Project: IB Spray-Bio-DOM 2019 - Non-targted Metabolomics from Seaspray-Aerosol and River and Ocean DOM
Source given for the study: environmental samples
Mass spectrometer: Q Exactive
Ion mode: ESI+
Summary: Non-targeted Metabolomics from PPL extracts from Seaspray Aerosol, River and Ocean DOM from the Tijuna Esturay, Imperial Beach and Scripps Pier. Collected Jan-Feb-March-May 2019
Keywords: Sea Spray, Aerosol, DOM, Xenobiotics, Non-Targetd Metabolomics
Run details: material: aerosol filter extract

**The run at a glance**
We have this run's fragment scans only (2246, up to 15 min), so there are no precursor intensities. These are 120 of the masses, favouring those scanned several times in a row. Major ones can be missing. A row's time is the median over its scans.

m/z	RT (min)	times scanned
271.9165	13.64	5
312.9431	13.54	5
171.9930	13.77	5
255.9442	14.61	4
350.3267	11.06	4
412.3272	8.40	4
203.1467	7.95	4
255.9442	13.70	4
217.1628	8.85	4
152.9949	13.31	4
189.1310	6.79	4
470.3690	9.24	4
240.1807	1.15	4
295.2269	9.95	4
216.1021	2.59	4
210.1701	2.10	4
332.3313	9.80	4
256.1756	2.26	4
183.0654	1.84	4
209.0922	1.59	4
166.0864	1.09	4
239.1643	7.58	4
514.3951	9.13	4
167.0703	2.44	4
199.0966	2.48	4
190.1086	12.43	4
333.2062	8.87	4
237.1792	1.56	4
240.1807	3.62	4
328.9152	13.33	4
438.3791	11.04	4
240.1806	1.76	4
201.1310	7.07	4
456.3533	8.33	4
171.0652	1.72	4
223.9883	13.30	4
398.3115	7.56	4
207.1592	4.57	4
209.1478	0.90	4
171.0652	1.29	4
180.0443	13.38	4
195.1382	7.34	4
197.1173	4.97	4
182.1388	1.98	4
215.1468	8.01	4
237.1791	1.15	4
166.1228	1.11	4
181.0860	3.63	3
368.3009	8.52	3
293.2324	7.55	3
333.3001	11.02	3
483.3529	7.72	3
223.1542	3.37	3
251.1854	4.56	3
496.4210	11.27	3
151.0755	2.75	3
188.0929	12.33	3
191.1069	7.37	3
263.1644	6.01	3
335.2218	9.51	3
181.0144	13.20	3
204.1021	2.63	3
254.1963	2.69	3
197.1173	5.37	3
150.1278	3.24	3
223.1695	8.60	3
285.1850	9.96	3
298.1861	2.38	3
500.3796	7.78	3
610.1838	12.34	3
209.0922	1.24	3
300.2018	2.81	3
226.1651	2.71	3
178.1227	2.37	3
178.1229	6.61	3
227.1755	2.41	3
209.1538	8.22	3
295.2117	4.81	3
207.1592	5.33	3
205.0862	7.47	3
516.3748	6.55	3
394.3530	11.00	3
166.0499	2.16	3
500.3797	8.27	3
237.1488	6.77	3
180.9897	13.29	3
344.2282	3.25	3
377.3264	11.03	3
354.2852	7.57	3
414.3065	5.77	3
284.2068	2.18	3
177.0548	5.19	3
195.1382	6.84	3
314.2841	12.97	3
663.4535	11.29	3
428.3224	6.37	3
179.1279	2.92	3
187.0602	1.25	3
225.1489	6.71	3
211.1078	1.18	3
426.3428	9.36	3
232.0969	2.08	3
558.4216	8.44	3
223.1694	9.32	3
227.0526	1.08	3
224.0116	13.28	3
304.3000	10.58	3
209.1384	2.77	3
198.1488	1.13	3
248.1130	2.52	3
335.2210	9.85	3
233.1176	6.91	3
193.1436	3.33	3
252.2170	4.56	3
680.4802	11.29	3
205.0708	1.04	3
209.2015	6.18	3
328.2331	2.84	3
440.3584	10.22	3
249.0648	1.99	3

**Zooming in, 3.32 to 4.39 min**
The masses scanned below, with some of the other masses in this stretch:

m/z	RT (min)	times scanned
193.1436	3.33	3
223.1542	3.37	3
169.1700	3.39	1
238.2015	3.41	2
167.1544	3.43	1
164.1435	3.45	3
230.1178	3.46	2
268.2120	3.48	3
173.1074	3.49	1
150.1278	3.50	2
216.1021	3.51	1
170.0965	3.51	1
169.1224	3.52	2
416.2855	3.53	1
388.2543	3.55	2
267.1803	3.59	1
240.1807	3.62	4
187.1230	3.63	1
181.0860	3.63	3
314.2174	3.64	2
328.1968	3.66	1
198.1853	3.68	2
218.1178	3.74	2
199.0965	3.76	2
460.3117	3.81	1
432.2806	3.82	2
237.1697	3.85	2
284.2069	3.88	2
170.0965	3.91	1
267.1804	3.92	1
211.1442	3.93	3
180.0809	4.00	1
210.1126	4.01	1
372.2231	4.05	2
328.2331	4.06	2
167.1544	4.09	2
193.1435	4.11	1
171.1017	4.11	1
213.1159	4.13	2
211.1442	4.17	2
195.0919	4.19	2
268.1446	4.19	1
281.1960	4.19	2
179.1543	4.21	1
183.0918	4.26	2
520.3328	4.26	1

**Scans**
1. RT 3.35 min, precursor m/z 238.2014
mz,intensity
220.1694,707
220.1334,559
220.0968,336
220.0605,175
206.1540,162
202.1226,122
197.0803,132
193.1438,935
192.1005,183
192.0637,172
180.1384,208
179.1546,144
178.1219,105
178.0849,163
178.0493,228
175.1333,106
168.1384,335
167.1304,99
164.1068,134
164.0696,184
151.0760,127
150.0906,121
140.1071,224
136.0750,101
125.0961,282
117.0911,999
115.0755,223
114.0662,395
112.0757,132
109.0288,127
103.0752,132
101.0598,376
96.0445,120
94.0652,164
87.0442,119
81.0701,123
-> Best ion formula, uncertain: C11H28NO4+. This spectrum alone may not be enough to confirm it.

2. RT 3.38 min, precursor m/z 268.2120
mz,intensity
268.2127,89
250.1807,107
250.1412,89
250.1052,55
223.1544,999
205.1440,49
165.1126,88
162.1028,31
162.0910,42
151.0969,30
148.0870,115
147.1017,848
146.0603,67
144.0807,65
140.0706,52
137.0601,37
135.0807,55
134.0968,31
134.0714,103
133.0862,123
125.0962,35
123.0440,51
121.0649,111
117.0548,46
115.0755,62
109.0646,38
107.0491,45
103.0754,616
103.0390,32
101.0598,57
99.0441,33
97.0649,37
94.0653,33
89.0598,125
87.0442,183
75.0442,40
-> C12H30NO5+; most likely C12H26O5 as [M+NH4]+. No structure assigned. A better scan would help confirm this. Confidence 0.89.
Assigned peaks: 268.2127: C12H30NO5+ precursor | 223.1544: C10H23O5+ | 205.1440: C10H21O4+ | 165.1126: C7H17O4+ | 147.1017: C7H15O3+ | 135.0807: C9H11O+ | 133.0862: C6H13O3+ | 121.0649: C8H9O+ | 117.0548: C5H9O3+ | 115.0755: C6H11O2+ | 107.0491: C7H7O+ | 103.0754: C5H11O2+ | 101.0598: C5H9O2+ | 89.0598: C4H9O2+ | 87.0442: C4H7O2+

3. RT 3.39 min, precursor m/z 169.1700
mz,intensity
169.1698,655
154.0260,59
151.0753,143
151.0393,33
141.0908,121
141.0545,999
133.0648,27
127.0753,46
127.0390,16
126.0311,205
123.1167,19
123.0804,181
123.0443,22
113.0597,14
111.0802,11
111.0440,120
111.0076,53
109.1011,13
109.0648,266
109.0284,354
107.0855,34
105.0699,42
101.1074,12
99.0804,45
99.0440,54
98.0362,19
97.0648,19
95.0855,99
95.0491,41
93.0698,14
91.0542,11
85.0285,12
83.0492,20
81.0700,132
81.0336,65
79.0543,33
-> Small ions: 95.0855 C7H11+, 81.0700 C6H9+.

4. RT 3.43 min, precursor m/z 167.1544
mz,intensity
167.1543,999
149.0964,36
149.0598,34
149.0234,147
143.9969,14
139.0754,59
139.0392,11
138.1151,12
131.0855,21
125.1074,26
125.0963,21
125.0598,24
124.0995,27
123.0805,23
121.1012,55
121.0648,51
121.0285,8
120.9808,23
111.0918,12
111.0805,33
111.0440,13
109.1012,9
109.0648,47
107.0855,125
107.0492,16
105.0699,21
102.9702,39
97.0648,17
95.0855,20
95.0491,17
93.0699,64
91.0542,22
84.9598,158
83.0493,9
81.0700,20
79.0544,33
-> Ion formula C10H19N2+; adduct and structure open. This ion alone may not settle the call.

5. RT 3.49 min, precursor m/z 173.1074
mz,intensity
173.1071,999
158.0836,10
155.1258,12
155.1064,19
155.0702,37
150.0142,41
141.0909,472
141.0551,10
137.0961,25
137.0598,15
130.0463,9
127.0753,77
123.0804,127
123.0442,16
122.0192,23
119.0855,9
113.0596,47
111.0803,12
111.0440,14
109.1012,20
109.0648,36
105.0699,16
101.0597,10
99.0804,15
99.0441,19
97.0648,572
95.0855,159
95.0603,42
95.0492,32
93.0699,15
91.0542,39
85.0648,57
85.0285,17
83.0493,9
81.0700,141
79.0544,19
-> Best ion formula, uncertain: C11H13N2+. This spectrum alone may not be enough to confirm it.

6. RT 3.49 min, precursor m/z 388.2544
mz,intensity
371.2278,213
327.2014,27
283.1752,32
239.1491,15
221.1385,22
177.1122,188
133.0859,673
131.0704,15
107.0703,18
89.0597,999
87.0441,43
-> [M+NH4]+ of C16H34O9; best candidate, uncertain: Octaethylene glycol, OCCOCCOCCOCCOCCOCCOCCOCCO. Confidence 0.59.
Possible structures for C16H34O9 [M+NH4]+ (probability): 59% Octaethylene glycol, OCCOCCOCCOCCOCCOCCOCCOCCO | 41% other
Assigned peaks: 371.2278: C16H35O9+ | 177.1122: C8H17O4+ | 133.0859: C6H13O3+ | 89.0597: C4H9O2+ | 87.0441: C4H7O2+

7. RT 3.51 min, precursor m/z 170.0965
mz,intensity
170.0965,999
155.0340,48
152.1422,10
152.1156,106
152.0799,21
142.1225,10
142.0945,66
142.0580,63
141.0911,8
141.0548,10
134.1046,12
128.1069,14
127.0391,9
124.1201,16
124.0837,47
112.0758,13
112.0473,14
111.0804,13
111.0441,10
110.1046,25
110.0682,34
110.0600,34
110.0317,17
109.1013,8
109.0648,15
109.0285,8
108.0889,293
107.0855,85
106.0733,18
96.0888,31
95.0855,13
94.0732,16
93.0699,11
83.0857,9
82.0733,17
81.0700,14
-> Ion formula C12H12N+; adduct and structure open. This ion alone may not settle the call.

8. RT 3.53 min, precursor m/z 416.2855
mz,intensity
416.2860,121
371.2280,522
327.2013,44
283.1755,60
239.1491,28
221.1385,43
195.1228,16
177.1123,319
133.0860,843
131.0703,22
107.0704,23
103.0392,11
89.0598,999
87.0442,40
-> C18H42NO9+; most likely C18H38O9 as [M+NH4]+. No structure assigned. Confidence 0.84. Class: Organooxygen compounds.
Possible structures for C18H38O9 [M+NH4]+ (probability): 41% 3,6,9,12,15,18,21,24-octaoxahexacosan-1-ol, CCOCCOCCOCCOCCOCCOCCOCCOCCO | 59% other
Assigned peaks: 416.2860: C18H42NO9+ precursor | 371.2280: C16H35O9+ | 327.2013: C14H31O8+ | 283.1755: C12H27O7+ | 221.1385: C10H21O5+ | 177.1123: C8H17O4+ | 133.0860: C6H13O3+ | 89.0598: C4H9O2+

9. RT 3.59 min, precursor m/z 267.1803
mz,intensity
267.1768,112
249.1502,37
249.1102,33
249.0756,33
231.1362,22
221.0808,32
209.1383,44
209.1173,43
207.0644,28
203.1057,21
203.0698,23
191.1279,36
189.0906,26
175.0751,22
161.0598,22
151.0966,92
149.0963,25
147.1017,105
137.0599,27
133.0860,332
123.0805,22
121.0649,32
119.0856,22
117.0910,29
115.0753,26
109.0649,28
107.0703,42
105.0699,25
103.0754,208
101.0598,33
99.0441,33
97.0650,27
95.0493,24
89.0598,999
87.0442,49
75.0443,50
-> C12H27O6+; most likely C12H26O6 as [M+H]+. No structure assigned. Confidence 0.89.
Assigned peaks: 209.1383: C9H21O5+ | 151.0966: C6H15O4+ | 147.1017: C7H15O3+ | 133.0860: C6H13O3+ | 107.0703: C4H11O3+ | 103.0754: C5H11O2+ | 89.0598: C4H9O2+ | 87.0442: C4H7O2+ | 75.0443: C3H7O2+

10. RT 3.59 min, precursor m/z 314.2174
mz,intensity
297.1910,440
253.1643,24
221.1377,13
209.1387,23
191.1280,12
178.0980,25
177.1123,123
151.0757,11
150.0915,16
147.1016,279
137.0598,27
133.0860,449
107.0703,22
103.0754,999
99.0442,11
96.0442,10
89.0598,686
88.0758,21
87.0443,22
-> [M+NH4]+ of C13H28O7, probably hexaethylene glycol monomethyl ether, COCCOCCOCCOCCOCCOCCO. Confidence 0.80.
Possible structures for C13H28O7 [M+NH4]+ (probability): 80% hexaethylene glycol monomethyl ether, COCCOCCOCCOCCOCCOCCO | 20% other
Assigned peaks: 297.1910: C13H29O7+ | 147.1016: C7H15O3+ | 133.0860: C6H13O3+ | 103.0754: C5H11O2+ | 89.0598: C4H9O2+

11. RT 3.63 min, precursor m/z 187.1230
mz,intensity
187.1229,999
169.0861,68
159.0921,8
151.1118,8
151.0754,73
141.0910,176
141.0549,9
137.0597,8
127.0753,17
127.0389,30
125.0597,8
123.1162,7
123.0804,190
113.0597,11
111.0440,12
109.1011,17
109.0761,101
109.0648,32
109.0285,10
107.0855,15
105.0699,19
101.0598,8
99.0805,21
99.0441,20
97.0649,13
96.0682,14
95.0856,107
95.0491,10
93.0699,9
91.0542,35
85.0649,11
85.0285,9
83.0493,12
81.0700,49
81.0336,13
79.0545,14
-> Mass differences fit C6H6 to 109.0761. Small ions: 109.1011 C8H13+, 109.0761 C6H9N2+, 107.0855 C8H11+, 105.0699 C8H9+, 95.0856 C7H11+, 91.0542 C7H7+, 81.0700 C6H9+, 79.0545 C6H7+. Commonly read as 91.0542 (benzyl or tropylium), though other structures fit.

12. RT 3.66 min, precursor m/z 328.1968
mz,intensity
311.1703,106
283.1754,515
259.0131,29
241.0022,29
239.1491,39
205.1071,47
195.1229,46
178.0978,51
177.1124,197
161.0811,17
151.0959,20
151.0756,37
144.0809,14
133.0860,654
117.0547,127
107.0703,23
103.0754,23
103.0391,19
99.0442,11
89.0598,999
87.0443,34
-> [M+NH4]+ of C13H26O8; best candidate, uncertain: O=COCCOCCOCCOCCOCCOCCO. Confidence 0.63.
Possible structures for C13H26O8 [M+NH4]+ (probability): 63% O=COCCOCCOCCOCCOCCOCCO | 37% other
Assigned peaks: 311.1703: C13H27O8+ | 283.1754: C12H27O7+ | 195.1229: C8H19O5+ | 177.1124: C8H17O4+ | 133.0860: C6H13O3+ | 117.0547: C5H9O3+ | 89.0598: C4H9O2+

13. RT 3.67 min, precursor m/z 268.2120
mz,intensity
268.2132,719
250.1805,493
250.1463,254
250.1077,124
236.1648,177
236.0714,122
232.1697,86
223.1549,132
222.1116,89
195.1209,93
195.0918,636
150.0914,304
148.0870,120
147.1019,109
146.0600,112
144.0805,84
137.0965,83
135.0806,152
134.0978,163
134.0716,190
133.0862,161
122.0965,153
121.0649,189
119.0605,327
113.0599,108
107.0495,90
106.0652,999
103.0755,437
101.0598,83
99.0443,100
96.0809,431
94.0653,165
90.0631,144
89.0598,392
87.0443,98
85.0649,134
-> Ion formula C12H30NO5+; adduct and structure open. A better scan would help confirm this. Confidence 0.94.
Assigned peaks: 268.2132: C12H30NO5+ precursor | 223.1549: C10H23O5+ | 147.1019: C7H15O3+ | 137.0965: C9H13O+ | 135.0806: C9H11O+ | 133.0862: C6H13O3+ | 121.0649: C8H9O+ | 113.0599: C6H9O2+ | 107.0495: C7H7O+ | 103.0755: C5H11O2+ | 101.0598: C5H9O2+ | 99.0443: C5H7O2+ | 89.0598: C4H9O2+ | 87.0443: C4H7O2+ | 85.0649: C5H9O+

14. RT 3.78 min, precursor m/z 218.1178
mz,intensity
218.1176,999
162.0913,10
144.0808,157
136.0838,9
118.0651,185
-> C13H16NO2+; most likely C13H15NO2 as [M+H]+. No structure assigned. Confidence 0.78.
Assigned peaks: 218.1176: C13H16NO2+ precursor | 162.0913: C10H12NO+ | 144.0808: C10H10N+ | 118.0651: C8H8N+

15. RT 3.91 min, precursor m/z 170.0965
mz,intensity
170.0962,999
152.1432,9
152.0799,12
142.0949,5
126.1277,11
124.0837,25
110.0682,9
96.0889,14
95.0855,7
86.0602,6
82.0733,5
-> Best ion formula, uncertain: C12H12N+. This ion alone may not settle the call.

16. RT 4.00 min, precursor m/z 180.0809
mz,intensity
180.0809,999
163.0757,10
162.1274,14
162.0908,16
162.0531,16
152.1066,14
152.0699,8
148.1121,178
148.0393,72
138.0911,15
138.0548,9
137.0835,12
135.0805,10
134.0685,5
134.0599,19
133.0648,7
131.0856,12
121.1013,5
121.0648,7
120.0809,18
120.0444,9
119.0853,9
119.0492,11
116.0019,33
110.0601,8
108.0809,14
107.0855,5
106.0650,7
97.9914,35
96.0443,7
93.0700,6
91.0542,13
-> Not annotated.

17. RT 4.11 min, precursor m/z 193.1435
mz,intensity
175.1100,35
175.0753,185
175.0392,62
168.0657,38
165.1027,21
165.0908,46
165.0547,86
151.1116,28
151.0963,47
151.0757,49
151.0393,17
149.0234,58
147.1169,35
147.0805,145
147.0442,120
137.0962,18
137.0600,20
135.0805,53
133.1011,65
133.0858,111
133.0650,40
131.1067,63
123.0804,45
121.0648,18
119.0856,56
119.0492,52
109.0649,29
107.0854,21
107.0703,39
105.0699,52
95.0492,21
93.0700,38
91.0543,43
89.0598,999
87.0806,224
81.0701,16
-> Tentatively 2-[2-(2-Propoxyethoxy)ethoxy]ethanol, CCCOCCOCCOCCO or a related isomer (C9H20O4, [M+H]+). Confidence 0.52.
Possible structures for C9H20O4 [M+H]+ (probability): 12% 2-[2-(2-Propoxyethoxy)ethoxy]ethanol, CCCOCCOCCOCCO | 88% other
Assigned peaks: 151.0963: C6H15O4+ | 133.0858: C6H13O3+ | 131.1067: C7H15O2+ | 123.0804: C8H11O+ | 105.0699: C8H9+ | 91.0543: C7H7+ | 89.0598: C4H9O2+ | 87.0806: C5H11O+

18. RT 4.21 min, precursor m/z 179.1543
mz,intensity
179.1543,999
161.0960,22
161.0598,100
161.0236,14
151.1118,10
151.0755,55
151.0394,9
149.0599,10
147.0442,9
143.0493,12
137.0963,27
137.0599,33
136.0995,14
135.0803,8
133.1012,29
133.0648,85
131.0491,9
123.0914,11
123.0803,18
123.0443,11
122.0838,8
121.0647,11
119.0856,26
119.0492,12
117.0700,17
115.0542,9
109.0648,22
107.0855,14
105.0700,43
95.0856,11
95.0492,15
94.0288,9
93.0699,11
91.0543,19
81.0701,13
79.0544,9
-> Best ion formula, uncertain: C11H19N2+. This spectrum alone may not be enough to confirm it.

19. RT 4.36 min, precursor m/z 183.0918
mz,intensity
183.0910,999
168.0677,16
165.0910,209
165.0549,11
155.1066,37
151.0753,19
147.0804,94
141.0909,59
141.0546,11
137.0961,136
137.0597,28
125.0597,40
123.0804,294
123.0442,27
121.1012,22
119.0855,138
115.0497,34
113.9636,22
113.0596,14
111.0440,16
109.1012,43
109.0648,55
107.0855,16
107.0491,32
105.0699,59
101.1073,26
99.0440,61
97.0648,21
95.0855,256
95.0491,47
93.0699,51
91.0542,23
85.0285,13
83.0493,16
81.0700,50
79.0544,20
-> Small ions: 119.0855 C9H11+, 109.1012 C8H13+, 107.0855 C8H11+, 105.0699 C8H9+, 95.0855 C7H11+, 93.0699 C7H9+, 91.0542 C7H7+, 81.0700 C6H9+, 79.0544 C6H7+.

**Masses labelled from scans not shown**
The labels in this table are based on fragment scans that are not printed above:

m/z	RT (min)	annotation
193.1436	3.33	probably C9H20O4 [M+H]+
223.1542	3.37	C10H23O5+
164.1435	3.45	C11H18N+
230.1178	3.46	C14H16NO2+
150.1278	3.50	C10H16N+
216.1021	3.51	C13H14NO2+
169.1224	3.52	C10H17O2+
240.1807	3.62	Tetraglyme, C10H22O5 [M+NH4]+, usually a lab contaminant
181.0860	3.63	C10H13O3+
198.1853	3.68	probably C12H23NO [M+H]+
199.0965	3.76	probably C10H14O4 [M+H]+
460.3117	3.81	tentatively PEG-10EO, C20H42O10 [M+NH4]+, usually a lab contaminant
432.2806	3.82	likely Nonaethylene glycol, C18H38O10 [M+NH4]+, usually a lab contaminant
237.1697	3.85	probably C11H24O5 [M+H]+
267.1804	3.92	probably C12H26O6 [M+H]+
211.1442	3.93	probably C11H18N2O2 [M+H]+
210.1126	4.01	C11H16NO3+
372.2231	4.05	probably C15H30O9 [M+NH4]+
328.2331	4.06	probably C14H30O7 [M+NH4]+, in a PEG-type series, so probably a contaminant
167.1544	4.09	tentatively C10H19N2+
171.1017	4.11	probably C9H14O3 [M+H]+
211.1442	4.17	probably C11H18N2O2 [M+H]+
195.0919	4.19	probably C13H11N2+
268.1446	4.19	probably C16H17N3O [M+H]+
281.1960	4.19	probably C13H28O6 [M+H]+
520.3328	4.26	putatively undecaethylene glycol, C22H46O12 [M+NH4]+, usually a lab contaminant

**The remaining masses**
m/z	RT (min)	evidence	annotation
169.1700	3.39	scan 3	not assigned
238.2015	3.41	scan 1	tentatively C11H28NO4+
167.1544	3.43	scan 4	probably C10H19N2+
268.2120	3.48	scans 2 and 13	probably C12H26O5 [M+NH4]+
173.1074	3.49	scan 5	tentatively C11H13N2+
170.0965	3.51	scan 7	probably C12H12N+
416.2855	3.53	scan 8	probably C18H38O9 [M+NH4]+, in a PEG-type series, so probably a contaminant
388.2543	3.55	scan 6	tentatively Octaethylene glycol, C16H34O9 [M+NH4]+, usually a lab contaminant
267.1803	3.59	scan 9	probably C12H26O6 [M+H]+
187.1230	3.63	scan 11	not assigned
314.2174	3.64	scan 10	likely hexaethylene glycol monomethyl ether, C13H28O7 [M+NH4]+, usually a lab contaminant
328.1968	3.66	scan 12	tentatively O=COCCOCCOCCOCCOCCOCCO, C13H26O8 [M+NH4]+, usually a lab contaminant
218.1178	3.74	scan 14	probably C13H15NO2 [M+H]+
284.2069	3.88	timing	probably [M+NH4]+ of the molecule that gives 267.1804 (C12H26O6)
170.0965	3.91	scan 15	tentatively C12H12N+
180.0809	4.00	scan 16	not assigned
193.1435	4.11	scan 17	tentatively 2-[2-(2-Propoxyethoxy)ethoxy]ethanol or an isomer, C9H20O4 [M+H]+, usually a lab contaminant
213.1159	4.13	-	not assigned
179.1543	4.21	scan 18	tentatively C11H19N2+
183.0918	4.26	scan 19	not assigned

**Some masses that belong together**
- At 3.92 min, 2 masses probably come from one molecule, C12H26O6: 267.1804 [M+H]+ and 284.2069 [M+NH4]+.